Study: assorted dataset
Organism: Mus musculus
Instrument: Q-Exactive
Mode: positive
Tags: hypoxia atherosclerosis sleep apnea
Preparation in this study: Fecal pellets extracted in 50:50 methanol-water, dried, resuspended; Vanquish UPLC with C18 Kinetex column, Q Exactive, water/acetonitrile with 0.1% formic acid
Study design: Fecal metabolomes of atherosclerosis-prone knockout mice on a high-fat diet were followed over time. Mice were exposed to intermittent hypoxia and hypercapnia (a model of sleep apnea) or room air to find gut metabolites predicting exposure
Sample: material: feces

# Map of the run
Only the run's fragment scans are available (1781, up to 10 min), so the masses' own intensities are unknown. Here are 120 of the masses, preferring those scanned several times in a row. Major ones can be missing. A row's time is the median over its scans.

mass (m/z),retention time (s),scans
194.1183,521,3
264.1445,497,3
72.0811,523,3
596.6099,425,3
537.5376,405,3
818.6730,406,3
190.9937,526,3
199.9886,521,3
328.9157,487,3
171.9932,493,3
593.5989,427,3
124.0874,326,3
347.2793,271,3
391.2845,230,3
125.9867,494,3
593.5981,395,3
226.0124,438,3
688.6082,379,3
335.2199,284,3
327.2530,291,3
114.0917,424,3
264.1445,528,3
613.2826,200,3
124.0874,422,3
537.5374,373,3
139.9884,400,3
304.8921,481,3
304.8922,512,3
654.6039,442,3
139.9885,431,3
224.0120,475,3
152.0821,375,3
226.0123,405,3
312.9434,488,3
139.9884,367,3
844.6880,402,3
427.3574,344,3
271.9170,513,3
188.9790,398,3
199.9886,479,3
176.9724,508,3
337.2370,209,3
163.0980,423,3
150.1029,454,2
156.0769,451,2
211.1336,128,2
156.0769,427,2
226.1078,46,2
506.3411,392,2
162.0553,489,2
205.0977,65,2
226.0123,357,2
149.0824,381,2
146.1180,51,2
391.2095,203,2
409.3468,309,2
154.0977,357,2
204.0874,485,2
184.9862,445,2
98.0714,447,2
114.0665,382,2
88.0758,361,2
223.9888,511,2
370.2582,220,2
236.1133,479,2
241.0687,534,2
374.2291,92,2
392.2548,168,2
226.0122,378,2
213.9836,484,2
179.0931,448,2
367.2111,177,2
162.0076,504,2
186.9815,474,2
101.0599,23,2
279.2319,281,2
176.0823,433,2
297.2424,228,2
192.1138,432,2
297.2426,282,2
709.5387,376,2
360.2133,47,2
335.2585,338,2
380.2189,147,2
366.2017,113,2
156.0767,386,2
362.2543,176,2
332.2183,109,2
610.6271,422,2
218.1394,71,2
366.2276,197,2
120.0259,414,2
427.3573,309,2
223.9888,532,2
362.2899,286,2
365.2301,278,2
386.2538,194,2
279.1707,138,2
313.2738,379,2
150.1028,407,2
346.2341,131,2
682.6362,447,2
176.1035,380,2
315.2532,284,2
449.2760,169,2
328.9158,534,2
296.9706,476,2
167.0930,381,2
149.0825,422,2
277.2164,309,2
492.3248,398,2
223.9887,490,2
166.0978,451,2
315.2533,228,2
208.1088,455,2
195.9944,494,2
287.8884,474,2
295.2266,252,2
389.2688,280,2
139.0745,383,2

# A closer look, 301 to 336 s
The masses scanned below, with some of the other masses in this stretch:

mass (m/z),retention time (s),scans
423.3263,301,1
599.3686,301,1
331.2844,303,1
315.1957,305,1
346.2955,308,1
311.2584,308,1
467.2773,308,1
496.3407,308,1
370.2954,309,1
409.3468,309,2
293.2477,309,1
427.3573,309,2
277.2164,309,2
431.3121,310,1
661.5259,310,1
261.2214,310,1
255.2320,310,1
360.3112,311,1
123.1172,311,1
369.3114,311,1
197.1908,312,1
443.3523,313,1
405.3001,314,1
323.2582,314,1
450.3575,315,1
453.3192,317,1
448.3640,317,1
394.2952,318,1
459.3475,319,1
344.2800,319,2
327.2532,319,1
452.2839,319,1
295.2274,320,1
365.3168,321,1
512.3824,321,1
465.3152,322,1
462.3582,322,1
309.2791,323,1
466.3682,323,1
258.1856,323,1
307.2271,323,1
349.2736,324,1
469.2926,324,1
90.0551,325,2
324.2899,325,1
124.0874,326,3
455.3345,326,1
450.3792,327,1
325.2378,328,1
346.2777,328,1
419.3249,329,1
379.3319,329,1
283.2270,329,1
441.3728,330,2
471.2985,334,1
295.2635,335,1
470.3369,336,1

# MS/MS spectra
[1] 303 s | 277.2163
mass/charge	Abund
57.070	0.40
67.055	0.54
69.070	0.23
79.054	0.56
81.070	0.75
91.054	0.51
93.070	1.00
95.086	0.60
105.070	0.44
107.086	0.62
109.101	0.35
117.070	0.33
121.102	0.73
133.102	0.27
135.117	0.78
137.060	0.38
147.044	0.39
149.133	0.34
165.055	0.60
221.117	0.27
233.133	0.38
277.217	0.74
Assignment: Precursor ion composition C18H29O2+; no structure assigned.
Peak assignments: 277.217: C18H29O2+ (precursor) | 149.133: C11H17+ | 137.060: C8H9O2+ | 135.117: C10H15+ | 133.102: C10H13+ | 117.070: C9H9+ | 109.101: C8H13+ | 107.086: C8H11+ | 105.070: C8H9+ | 95.086: C7H11+ | 93.070: C7H9+ | 91.054: C7H7+ | 81.070: C6H9+ | 79.054: C6H7+ | 69.070: C5H9+ | 67.055: C5H7+ | 57.070: C4H9+

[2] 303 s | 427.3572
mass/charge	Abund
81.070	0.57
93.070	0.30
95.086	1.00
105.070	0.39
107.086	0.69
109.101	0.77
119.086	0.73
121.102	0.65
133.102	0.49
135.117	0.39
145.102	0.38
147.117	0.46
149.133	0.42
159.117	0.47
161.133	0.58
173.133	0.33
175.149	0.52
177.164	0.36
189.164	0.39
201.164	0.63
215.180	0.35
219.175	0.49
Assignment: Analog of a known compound (CC(=CCCC(C)C1CCC2(C)C3=CCC4C(C)(C)C(=O)CCC4(C)C3CCC12C)C(=O)O); mass difference -27.9949, -CO. Likely C29H46O2, observed as [M+H]+. The link is tentative.
Peak assignments: 219.175: C15H23O+ | 215.180: C16H23+ | 201.164: C15H21+ | 189.164: C14H21+ | 177.164: C13H21+ | 175.149: C13H19+ | 173.133: C13H17+ | 161.133: C12H17+ | 159.117: C12H15+ | 149.133: C11H17+ | 147.117: C11H15+ | 145.102: C11H13+ | 135.117: C10H15+ | 133.102: C10H13+ | 119.086: C9H11+ | 109.101: C8H13+ | 107.086: C8H11+ | 105.070: C8H9+ | 95.086: C7H11+ | 93.070: C7H9+ | 81.070: C6H9+

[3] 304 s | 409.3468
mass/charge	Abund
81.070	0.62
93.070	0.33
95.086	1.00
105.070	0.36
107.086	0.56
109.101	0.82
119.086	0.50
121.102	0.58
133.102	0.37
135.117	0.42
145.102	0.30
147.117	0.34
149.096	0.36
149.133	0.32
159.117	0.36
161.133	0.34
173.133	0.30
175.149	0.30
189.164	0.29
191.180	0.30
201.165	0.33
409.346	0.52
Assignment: Elutes with scan 2, and the two masses fit one molecule, C29H46O2, as [M+H]+ there and [M+H-H2O]+ here. So this ion is probably C29H45O+.
Peak assignments: 409.346: C29H45O+ (precursor) | 201.165: C15H21+ | 191.180: C14H23+ | 189.164: C14H21+ | 175.149: C13H19+ | 173.133: C13H17+ | 161.133: C12H17+ | 159.117: C12H15+ | 149.133: C11H17+ | 149.096: C10H13O+ | 147.117: C11H15+ | 145.102: C11H13+ | 135.117: C10H15+ | 133.102: C10H13+ | 119.086: C9H11+ | 109.101: C8H13+ | 107.086: C8H11+ | 105.070: C8H9+ | 95.086: C7H11+ | 93.070: C7H9+ | 81.070: C6H9+

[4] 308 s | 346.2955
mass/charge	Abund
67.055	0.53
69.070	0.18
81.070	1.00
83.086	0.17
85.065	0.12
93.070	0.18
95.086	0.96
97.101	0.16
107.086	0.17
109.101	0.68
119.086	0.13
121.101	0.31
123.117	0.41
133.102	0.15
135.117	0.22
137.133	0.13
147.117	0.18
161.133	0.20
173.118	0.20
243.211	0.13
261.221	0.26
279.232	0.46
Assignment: C19H40NO4+; most likely C19H36O4 as [M+NH4]+. No structure assigned. Confidence 0.94.
Peak assignments: 279.232: C18H31O2+ | 261.221: C18H29O+ | 243.211: C18H27+ | 173.118: C9H17O3+ | 161.133: C12H17+ | 147.117: C11H15+ | 137.133: C10H17+ | 135.117: C10H15+ | 133.102: C10H13+ | 123.117: C9H15+ | 119.086: C9H11+ | 109.101: C8H13+ | 107.086: C8H11+ | 97.101: C7H13+ | 95.086: C7H11+ | 93.070: C7H9+ | 85.065: C5H9O+ | 83.086: C6H11+ | 81.070: C6H9+ | 69.070: C5H9+ | 67.055: C5H7+

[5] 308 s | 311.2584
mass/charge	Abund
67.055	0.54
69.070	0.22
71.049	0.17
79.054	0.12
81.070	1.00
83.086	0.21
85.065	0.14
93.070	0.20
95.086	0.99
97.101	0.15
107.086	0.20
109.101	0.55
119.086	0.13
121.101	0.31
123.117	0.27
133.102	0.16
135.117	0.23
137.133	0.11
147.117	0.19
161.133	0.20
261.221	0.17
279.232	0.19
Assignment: Comes out with scan 4, and together they fit one molecule, C19H36O4, as [M+NH4]+ there and [M+H-H2O]+ here. So this ion is probably C19H35O3+.
Peak assignments: 279.232: C18H31O2+ loss of CH4O | 261.221: C18H29O+ | 161.133: C12H17+ | 147.117: C11H15+ | 137.133: C10H17+ | 135.117: C10H15+ | 133.102: C10H13+ | 123.117: C9H15+ | 119.086: C9H11+ | 109.101: C8H13+ | 107.086: C8H11+ | 97.101: C7H13+ | 95.086: C7H11+ | 93.070: C7H9+ | 85.065: C5H9O+ | 83.086: C6H11+ | 81.070: C6H9+ | 79.054: C6H7+ | 71.049: C4H7O+ | 69.070: C5H9+ | 67.055: C5H7+

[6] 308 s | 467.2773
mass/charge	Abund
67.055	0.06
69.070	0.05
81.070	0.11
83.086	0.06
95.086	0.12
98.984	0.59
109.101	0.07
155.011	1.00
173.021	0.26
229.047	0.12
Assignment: Ion formula C22H44O8P+; adduct and structure open. Confidence 0.99. Class: Glycerophospholipids.
Peak assignments: 229.047: C6H14O7P+ | 173.021: C3H10O6P+ | 155.011: C3H8O5P+ | 109.101: C8H13+ | 98.984: H4O4P+ | 95.086: C7H11+ | 83.086: C6H11+ | 81.070: C6H9+ | 69.070: C5H9+ | 67.055: C5H7+

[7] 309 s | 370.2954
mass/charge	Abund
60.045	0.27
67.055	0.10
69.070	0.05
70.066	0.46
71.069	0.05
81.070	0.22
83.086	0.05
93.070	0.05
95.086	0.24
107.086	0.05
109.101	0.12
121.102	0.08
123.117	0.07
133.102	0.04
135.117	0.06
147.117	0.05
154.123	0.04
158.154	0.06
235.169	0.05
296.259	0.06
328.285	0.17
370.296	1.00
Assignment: Best ion formula, uncertain: C21H40NO4+. Confidence 0.57.
Peak assignments: 370.296: C21H40NO4+ (precursor) | 328.285: C19H38NO3+ loss of C2H2O | 296.259: C18H34NO2+ loss of C3H6O2 | 158.154: C9H20NO+ | 154.123: C9H16NO+ | 147.117: C11H15+ | 135.117: C10H15+ | 133.102: C10H13+ | 123.117: C9H15+ | 109.101: C8H13+ | 107.086: C8H11+ | 95.086: C7H11+ | 93.070: C7H9+ | 83.086: C6H11+ | 81.070: C6H9+ | 70.066: C4H8N+ | 69.070: C5H9+ | 67.055: C5H7+ | 60.045: C2H6NO+

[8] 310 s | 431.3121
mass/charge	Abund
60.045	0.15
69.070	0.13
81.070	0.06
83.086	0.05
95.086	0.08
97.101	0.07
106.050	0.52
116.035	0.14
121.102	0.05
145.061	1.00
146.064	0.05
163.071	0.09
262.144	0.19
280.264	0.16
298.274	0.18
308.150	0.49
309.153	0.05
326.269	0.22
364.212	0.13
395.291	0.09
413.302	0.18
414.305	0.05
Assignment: C22H43N2O6+; most likely C22H42N2O6 as [M+H]+. No structure assigned. Confidence 1.00.
Chance of each structure for C22H42N2O6 [M+H]+: N-3-hydroxy-13-methyl-hexadecanoyl glycyl-serine, CC(C)CCCCCCCCCCCC(O)CC(=O)NCC(=O)NC(CO)C(=O)O 23% | CCCCCCCCCCCCCCC(O)CC(=O)NCC(=O)NC(CO)C(=O)O (in silico) 6% | CCCC(C)CCCCCCCCCC(O)CC(=O)NCC(=O)NC(CO)C(=O)O 3% | something else 68%
Peak assignments: 413.302: C22H41N2O5+ loss of H2O | 395.291: C22H39N2O4+ loss of 2 H2O | 326.269: C19H36NO3+ | 298.274: C18H36NO2+ | 280.264: C18H34NO+ | 163.071: C5H11N2O4+ | 145.061: C5H9N2O3+ | 116.035: C4H6NO3+ | 106.050: C3H8NO3+ | 97.101: C7H13+ | 95.086: C7H11+ | 83.086: C6H11+ | 81.070: C6H9+ | 69.070: C5H9+ | 60.045: C2H6NO+

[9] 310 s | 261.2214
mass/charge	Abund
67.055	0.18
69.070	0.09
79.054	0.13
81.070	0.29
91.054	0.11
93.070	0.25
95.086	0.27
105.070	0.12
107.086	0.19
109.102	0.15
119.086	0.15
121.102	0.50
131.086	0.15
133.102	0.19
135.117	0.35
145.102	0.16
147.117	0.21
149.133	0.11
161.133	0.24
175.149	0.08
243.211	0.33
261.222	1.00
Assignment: Ion formula C18H29O+; adduct and structure open. Confidence 1.00.
Peak assignments: 261.222: C18H29O+ (precursor) | 243.211: C18H27+ loss of H2O | 175.149: C13H19+ loss of C5H10O | 161.133: C12H17+ | 149.133: C11H17+ | 147.117: C11H15+ | 145.102: C11H13+ | 135.117: C10H15+ | 133.102: C10H13+ | 131.086: C10H11+ | 119.086: C9H11+ | 109.102: C8H13+ | 107.086: C8H11+ | 105.070: C8H9+ | 95.086: C7H11+ | 93.070: C7H9+ | 91.054: C7H7+ | 81.070: C6H9+ | 79.054: C6H7+ | 69.070: C5H9+ | 67.055: C5H7+

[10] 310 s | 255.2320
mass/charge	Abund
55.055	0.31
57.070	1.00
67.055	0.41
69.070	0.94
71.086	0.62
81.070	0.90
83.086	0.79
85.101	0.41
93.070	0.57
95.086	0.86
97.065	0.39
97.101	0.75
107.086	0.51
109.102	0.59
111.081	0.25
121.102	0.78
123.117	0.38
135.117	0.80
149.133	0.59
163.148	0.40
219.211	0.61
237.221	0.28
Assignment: Ion formula C16H31O2+; adduct and structure open. Confidence 1.00. Class: Fatty Acyls.
Peak assignments: 237.221: C16H29O+ loss of H2O | 219.211: C16H27+ loss of 2 H2O | 135.117: C10H15+ | 123.117: C9H15+ | 111.081: C7H11O+ | 109.102: C8H13+ | 107.086: C8H11+ | 97.101: C7H13+ | 97.065: C6H9O+ | 95.086: C7H11+ | 93.070: C7H9+ | 85.101: C6H13+ | 83.086: C6H11+ | 81.070: C6H9+ | 71.086: C5H11+ | 69.070: C5H9+ | 67.055: C5H7+ | 57.070: C4H9+ | 55.055: C4H7+

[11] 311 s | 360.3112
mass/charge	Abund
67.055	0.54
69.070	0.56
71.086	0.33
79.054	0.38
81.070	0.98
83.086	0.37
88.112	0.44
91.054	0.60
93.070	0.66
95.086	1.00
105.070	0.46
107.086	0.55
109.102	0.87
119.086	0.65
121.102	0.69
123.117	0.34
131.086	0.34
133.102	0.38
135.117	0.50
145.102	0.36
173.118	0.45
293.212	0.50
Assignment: Best ion formula, uncertain: C20H42NO4+. Confidence 0.90.
Peak assignments: 173.118: C9H17O3+ | 145.102: C11H13+ | 135.117: C10H15+ | 133.102: C10H13+ | 131.086: C10H11+ | 123.117: C9H15+ | 119.086: C9H11+ | 109.102: C8H13+ | 107.086: C8H11+ | 105.070: C8H9+ | 95.086: C7H11+ | 93.070: C7H9+ | 91.054: C7H7+ | 83.086: C6H11+ | 81.070: C6H9+ | 79.054: C6H7+ | 71.086: C5H11+ | 69.070: C5H9+ | 67.055: C5H7+

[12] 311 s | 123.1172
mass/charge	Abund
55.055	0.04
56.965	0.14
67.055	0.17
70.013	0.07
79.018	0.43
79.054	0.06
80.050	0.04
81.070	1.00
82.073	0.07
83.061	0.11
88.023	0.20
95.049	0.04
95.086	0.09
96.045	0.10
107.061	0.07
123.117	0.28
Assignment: Ion formula C9H15+; adduct and structure open. Confidence 1.00.
Peak assignments: 123.117: C9H15+ (precursor) | 95.086: C7H11+ loss of C2H4 | 81.070: C6H9+ loss of C3H6 | 79.054: C6H7+ loss of C3H8 | 67.055: C5H7+ loss of C4H8 | 55.055: C4H7+ loss of C5H8

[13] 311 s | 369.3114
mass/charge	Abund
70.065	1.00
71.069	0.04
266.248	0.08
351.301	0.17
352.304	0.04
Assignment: Tentative: FA 16:1 amide of ornithine (C21H40N2O3, [M+H]+). Double-bond position and branching are not determined. Compound class: N-acyl amide.
Peak assignments: 70.065: C4H8N+

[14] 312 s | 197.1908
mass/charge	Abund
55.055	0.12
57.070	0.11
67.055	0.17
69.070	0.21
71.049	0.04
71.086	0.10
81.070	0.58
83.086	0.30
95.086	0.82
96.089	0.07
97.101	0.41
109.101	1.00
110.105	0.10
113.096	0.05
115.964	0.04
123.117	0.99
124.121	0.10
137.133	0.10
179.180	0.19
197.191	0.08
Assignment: Ion formula C13H25O+; adduct and structure open. Confidence 0.92.
Peak assignments: 197.191: C13H25O+ (precursor) | 179.180: C13H23+ loss of H2O | 137.133: C10H17+ loss of C3H8O | 123.117: C9H15+ loss of C4H10O | 113.096: C7H13O+ loss of C6H12 | 109.101: C8H13+ loss of C5H12O | 97.101: C7H13+ | 95.086: C7H11+ | 83.086: C6H11+ | 81.070: C6H9+ | 71.086: C5H11+ | 71.049: C4H7O+ | 69.070: C5H9+ | 67.055: C5H7+ | 57.070: C4H9+ | 55.055: C4H7+

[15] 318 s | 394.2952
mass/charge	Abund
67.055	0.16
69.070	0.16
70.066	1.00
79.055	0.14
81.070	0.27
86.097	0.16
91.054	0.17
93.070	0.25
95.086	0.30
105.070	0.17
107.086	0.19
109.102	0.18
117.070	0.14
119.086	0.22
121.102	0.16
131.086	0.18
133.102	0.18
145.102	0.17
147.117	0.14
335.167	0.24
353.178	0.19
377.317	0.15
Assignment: Best ion formula, uncertain: C23H40NO4+. Confidence 0.80.
Peak assignments: 147.117: C11H15+ | 145.102: C11H13+ | 133.102: C10H13+ | 131.086: C10H11+ | 119.086: C9H11+ | 117.070: C9H9+ | 109.102: C8H13+ | 107.086: C8H11+ | 105.070: C8H9+ | 95.086: C7H11+ | 93.070: C7H9+ | 91.054: C7H7+ | 86.097: C5H12N+ | 81.070: C6H9+ | 79.055: C6H7+ | 70.066: C4H8N+ | 69.070: C5H9+ | 67.055: C5H7+

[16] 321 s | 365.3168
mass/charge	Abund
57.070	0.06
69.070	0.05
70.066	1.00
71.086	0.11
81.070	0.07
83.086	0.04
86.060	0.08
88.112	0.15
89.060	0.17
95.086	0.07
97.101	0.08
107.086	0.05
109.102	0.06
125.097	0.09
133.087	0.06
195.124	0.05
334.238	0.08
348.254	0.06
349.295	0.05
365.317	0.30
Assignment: Tentatively the lipid NAE 18:2 (C20H37NO2, [M+CH3CN+H]+). Another ion of the same compound would help confirm this. Confidence 0.52.
Peak assignments: 365.317: C22H41N2O2+ (precursor) | 125.097: C8H13O+ | 109.102: C8H13+ | 107.086: C8H11+ | 97.101: C7H13+ | 95.086: C7H11+ | 88.112: C5H14N+ | 86.060: C4H8NO+ | 83.086: C6H11+ | 81.070: C6H9+ | 71.086: C5H11+ | 70.066: C4H8N+ | 69.070: C5H9+ | 57.070: C4H9+

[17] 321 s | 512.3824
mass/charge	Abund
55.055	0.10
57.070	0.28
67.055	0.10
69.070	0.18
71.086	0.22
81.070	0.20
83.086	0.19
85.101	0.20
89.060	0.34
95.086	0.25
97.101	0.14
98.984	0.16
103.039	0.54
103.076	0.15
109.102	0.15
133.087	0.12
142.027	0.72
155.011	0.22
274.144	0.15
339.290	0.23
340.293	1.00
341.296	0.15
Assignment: By mass alone: 133.087 C6H13O3+, 109.102 C8H13+, 103.076 C5H11O2+, 103.039 C4H7O3+, 97.101 C7H13+, 95.086 C7H11+, 89.060 C4H9O2+, 85.101 C6H13+, 83.086 C6H11+, 81.070 C6H9+, 71.086 C5H11+, 69.070 C5H9+, 67.055 C5H7+, 57.070 C4H9+, 55.055 C4H7+. Formula: undetermined. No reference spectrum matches.

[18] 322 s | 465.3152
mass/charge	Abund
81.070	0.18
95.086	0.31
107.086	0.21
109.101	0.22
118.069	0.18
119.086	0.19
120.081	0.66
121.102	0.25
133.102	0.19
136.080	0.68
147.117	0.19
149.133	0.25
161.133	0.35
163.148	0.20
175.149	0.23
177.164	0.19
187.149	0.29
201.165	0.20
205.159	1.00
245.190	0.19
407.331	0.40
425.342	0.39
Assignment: Tentative formulas, best first: C26H45N2O3S+, score 0.89. Top candidate: [M+H]+ of C26H44N2O3S. Assuming C26H45N2O3S+: fragment formulas: 245.190 C17H25O+, 205.159 C14H21O+, 201.165 C15H21+, 187.149 C14H19+, 177.164 C13H21+, 175.149 C13H19+, 163.148 C12H19+, 161.133 C12H17+, 149.133 C11H17+, 147.117 C11H15+, 136.080 C5H14NOS+, 133.102 C10H13+, 120.081 C8H10N+, 119.086 C9H11+, 118.069 C5H12NS+, 109.101 C8H13+, 107.086 C8H11+, 95.086 C7H11+, 81.070 C6H9+. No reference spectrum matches.

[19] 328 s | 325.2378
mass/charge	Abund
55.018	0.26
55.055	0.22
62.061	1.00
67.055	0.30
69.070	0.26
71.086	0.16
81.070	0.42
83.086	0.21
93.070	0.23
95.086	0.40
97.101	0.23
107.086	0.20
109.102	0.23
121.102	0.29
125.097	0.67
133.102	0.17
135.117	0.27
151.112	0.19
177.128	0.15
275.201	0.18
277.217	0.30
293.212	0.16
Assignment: C19H33O4+; most likely C19H32O4 as [M+H]+. No structure assigned. Confidence 0.82.
Peak assignments: 293.212: C18H29O3+ loss of CH4O | 277.217: C18H29O2+ loss of CH4O2 | 275.201: C18H27O2+ | 177.128: C12H17O+ | 151.112: C10H15O+ | 135.117: C10H15+ | 133.102: C10H13+ | 125.097: C8H13O+ | 109.102: C8H13+ | 107.086: C8H11+ | 97.101: C7H13+ | 95.086: C7H11+ | 93.070: C7H9+ | 83.086: C6H11+ | 81.070: C6H9+ | 71.086: C5H11+ | 69.070: C5H9+ | 67.055: C5H7+ | 55.055: C4H7+ | 55.018: C3H3O+

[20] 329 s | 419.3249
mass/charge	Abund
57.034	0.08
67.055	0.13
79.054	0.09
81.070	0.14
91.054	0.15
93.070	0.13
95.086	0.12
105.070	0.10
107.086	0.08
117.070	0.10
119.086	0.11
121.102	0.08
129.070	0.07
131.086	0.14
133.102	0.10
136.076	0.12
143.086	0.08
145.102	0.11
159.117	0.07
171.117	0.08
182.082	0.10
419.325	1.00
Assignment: By mass alone: 171.117 C13H15+, 159.117 C12H15+, 145.102 C11H13+, 143.086 C11H11+, 136.076 C8H10NO+, 133.102 C10H13+, 131.086 C10H11+, 129.070 C10H9+, 119.086 C9H11+, 117.070 C9H9+, 107.086 C8H11+, 105.070 C8H9+, 95.086 C7H11+, 93.070 C7H9+, 91.054 C7H7+, 81.070 C6H9+, 79.054 C6H7+, 67.055 C5H7+, 57.034 C3H5O+. Formula: undetermined. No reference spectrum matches.

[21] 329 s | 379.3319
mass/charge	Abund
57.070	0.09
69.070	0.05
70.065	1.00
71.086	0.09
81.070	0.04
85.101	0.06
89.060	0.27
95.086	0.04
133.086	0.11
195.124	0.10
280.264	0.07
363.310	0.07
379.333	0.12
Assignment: By mass alone: 133.086 C6H13O3+, 89.060 C4H9O2+, 85.101 C6H13+, 71.086 C5H11+, 70.065 C4H8N+, 69.070 C5H9+, 57.070 C4H9+. Formula: undetermined. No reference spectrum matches.

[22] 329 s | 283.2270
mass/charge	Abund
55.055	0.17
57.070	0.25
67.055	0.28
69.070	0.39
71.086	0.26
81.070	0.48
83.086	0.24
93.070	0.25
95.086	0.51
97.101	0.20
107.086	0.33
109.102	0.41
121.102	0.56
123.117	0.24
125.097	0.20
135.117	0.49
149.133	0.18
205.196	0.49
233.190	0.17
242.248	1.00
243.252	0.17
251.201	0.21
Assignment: Ion formula C17H31O3+; adduct and structure open. Confidence 0.99.
Peak assignments: 251.201: C16H27O2+ loss of CH4O | 233.190: C16H25O+ | 205.196: C15H25+ loss of C2H6O3 | 149.133: C11H17+ | 135.117: C10H15+ | 125.097: C8H13O+ | 123.117: C9H15+ | 109.102: C8H13+ | 107.086: C8H11+ | 97.101: C7H13+ | 95.086: C7H11+ | 93.070: C7H9+ | 83.086: C6H11+ | 81.070: C6H9+ | 71.086: C5H11+ | 69.070: C5H9+ | 67.055: C5H7+ | 57.070: C4H9+ | 55.055: C4H7+

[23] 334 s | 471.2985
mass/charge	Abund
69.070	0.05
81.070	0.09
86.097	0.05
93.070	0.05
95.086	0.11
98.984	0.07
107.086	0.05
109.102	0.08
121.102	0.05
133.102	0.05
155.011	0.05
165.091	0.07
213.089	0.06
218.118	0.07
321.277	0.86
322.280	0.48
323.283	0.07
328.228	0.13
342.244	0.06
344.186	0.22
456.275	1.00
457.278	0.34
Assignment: By mass alone: 133.102 C10H13+, 109.102 C8H13+, 95.086 C7H11+, 86.097 C5H12N+, 81.070 C6H9+, 69.070 C5H9+. Formula: undetermined. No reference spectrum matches.

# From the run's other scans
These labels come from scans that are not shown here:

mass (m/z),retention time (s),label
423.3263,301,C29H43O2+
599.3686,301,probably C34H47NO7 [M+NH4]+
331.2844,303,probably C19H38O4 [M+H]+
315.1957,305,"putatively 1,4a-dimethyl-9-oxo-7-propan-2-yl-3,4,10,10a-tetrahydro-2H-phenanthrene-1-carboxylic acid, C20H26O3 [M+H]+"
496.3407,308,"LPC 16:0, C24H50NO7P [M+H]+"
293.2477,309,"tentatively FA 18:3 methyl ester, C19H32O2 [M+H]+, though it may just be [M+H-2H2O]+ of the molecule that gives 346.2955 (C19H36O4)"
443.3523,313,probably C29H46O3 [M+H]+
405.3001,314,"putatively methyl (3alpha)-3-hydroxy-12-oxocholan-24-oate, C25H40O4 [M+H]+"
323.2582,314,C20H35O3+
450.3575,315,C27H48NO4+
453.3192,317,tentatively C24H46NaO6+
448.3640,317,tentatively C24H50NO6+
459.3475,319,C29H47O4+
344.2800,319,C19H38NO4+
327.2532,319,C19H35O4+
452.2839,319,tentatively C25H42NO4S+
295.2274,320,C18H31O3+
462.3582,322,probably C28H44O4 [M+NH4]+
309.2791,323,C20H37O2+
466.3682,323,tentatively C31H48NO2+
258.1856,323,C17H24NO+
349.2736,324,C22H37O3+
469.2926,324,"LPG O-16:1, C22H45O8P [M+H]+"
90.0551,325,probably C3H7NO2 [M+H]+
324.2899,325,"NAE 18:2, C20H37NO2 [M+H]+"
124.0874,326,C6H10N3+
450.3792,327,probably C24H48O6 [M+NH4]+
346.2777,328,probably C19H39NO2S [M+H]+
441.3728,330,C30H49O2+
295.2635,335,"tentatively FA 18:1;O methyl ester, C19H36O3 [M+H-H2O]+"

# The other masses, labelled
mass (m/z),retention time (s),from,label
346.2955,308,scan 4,probably C19H36O4 [M+NH4]+
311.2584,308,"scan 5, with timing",probably [M+H-H2O]+ of the molecule that gives 346.2955 (C19H36O4)
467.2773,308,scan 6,C22H44O8P+
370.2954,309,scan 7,tentatively C21H40NO4+
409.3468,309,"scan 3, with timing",probably [M+H-H2O]+ of the molecule that gives 427.3573 (C29H46O2)
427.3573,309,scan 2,probably C29H46O2 [M+H]+
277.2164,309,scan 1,C18H29O2+
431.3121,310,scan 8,probably C22H42N2O6 [M+H]+
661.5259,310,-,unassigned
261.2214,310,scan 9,C18H29O+
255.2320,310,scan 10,C16H31O2+
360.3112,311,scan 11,tentatively C20H42NO4+
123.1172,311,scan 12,C9H15+
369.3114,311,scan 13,"tentatively FA 16:1 amide of ornithine or an isomer, C21H40N2O3 [M+H]+"
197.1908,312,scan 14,C13H25O+
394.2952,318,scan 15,tentatively C23H40NO4+
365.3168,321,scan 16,"tentatively NAE 18:2, C20H37NO2 [M+CH3CN+H]+"
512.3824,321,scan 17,unassigned
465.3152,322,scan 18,unassigned
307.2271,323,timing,probably [M+H-H2O]+ of the molecule that gives 325.2378 (C19H32O4)
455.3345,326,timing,probably [M+Na]+ of the molecule that gives 450.3792 (C24H48O6)
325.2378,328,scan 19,probably C19H32O4 [M+H]+
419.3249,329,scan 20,unassigned
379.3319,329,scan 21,unassigned
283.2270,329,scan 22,C17H31O3+
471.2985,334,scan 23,unassigned
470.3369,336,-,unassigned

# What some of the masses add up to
- At 308 s, 2 masses probably come from one molecule, C19H36O4: 346.2955 [M+NH4]+ and 311.2584 [M+H-H2O]+.
- At 309 s, 2 masses probably come from one molecule, C29H46O2: 427.3573 [M+H]+ and 409.3468 [M+H-H2O]+.
- At 327 s, 2 masses probably come from one molecule, C24H48O6: 450.3792 [M+NH4]+ and 455.3345 [M+Na]+.
- At 328 s, 2 masses probably come from one molecule, C19H32O4: 325.2378 [M+H]+ and 307.2271 [M+H-H2O]+.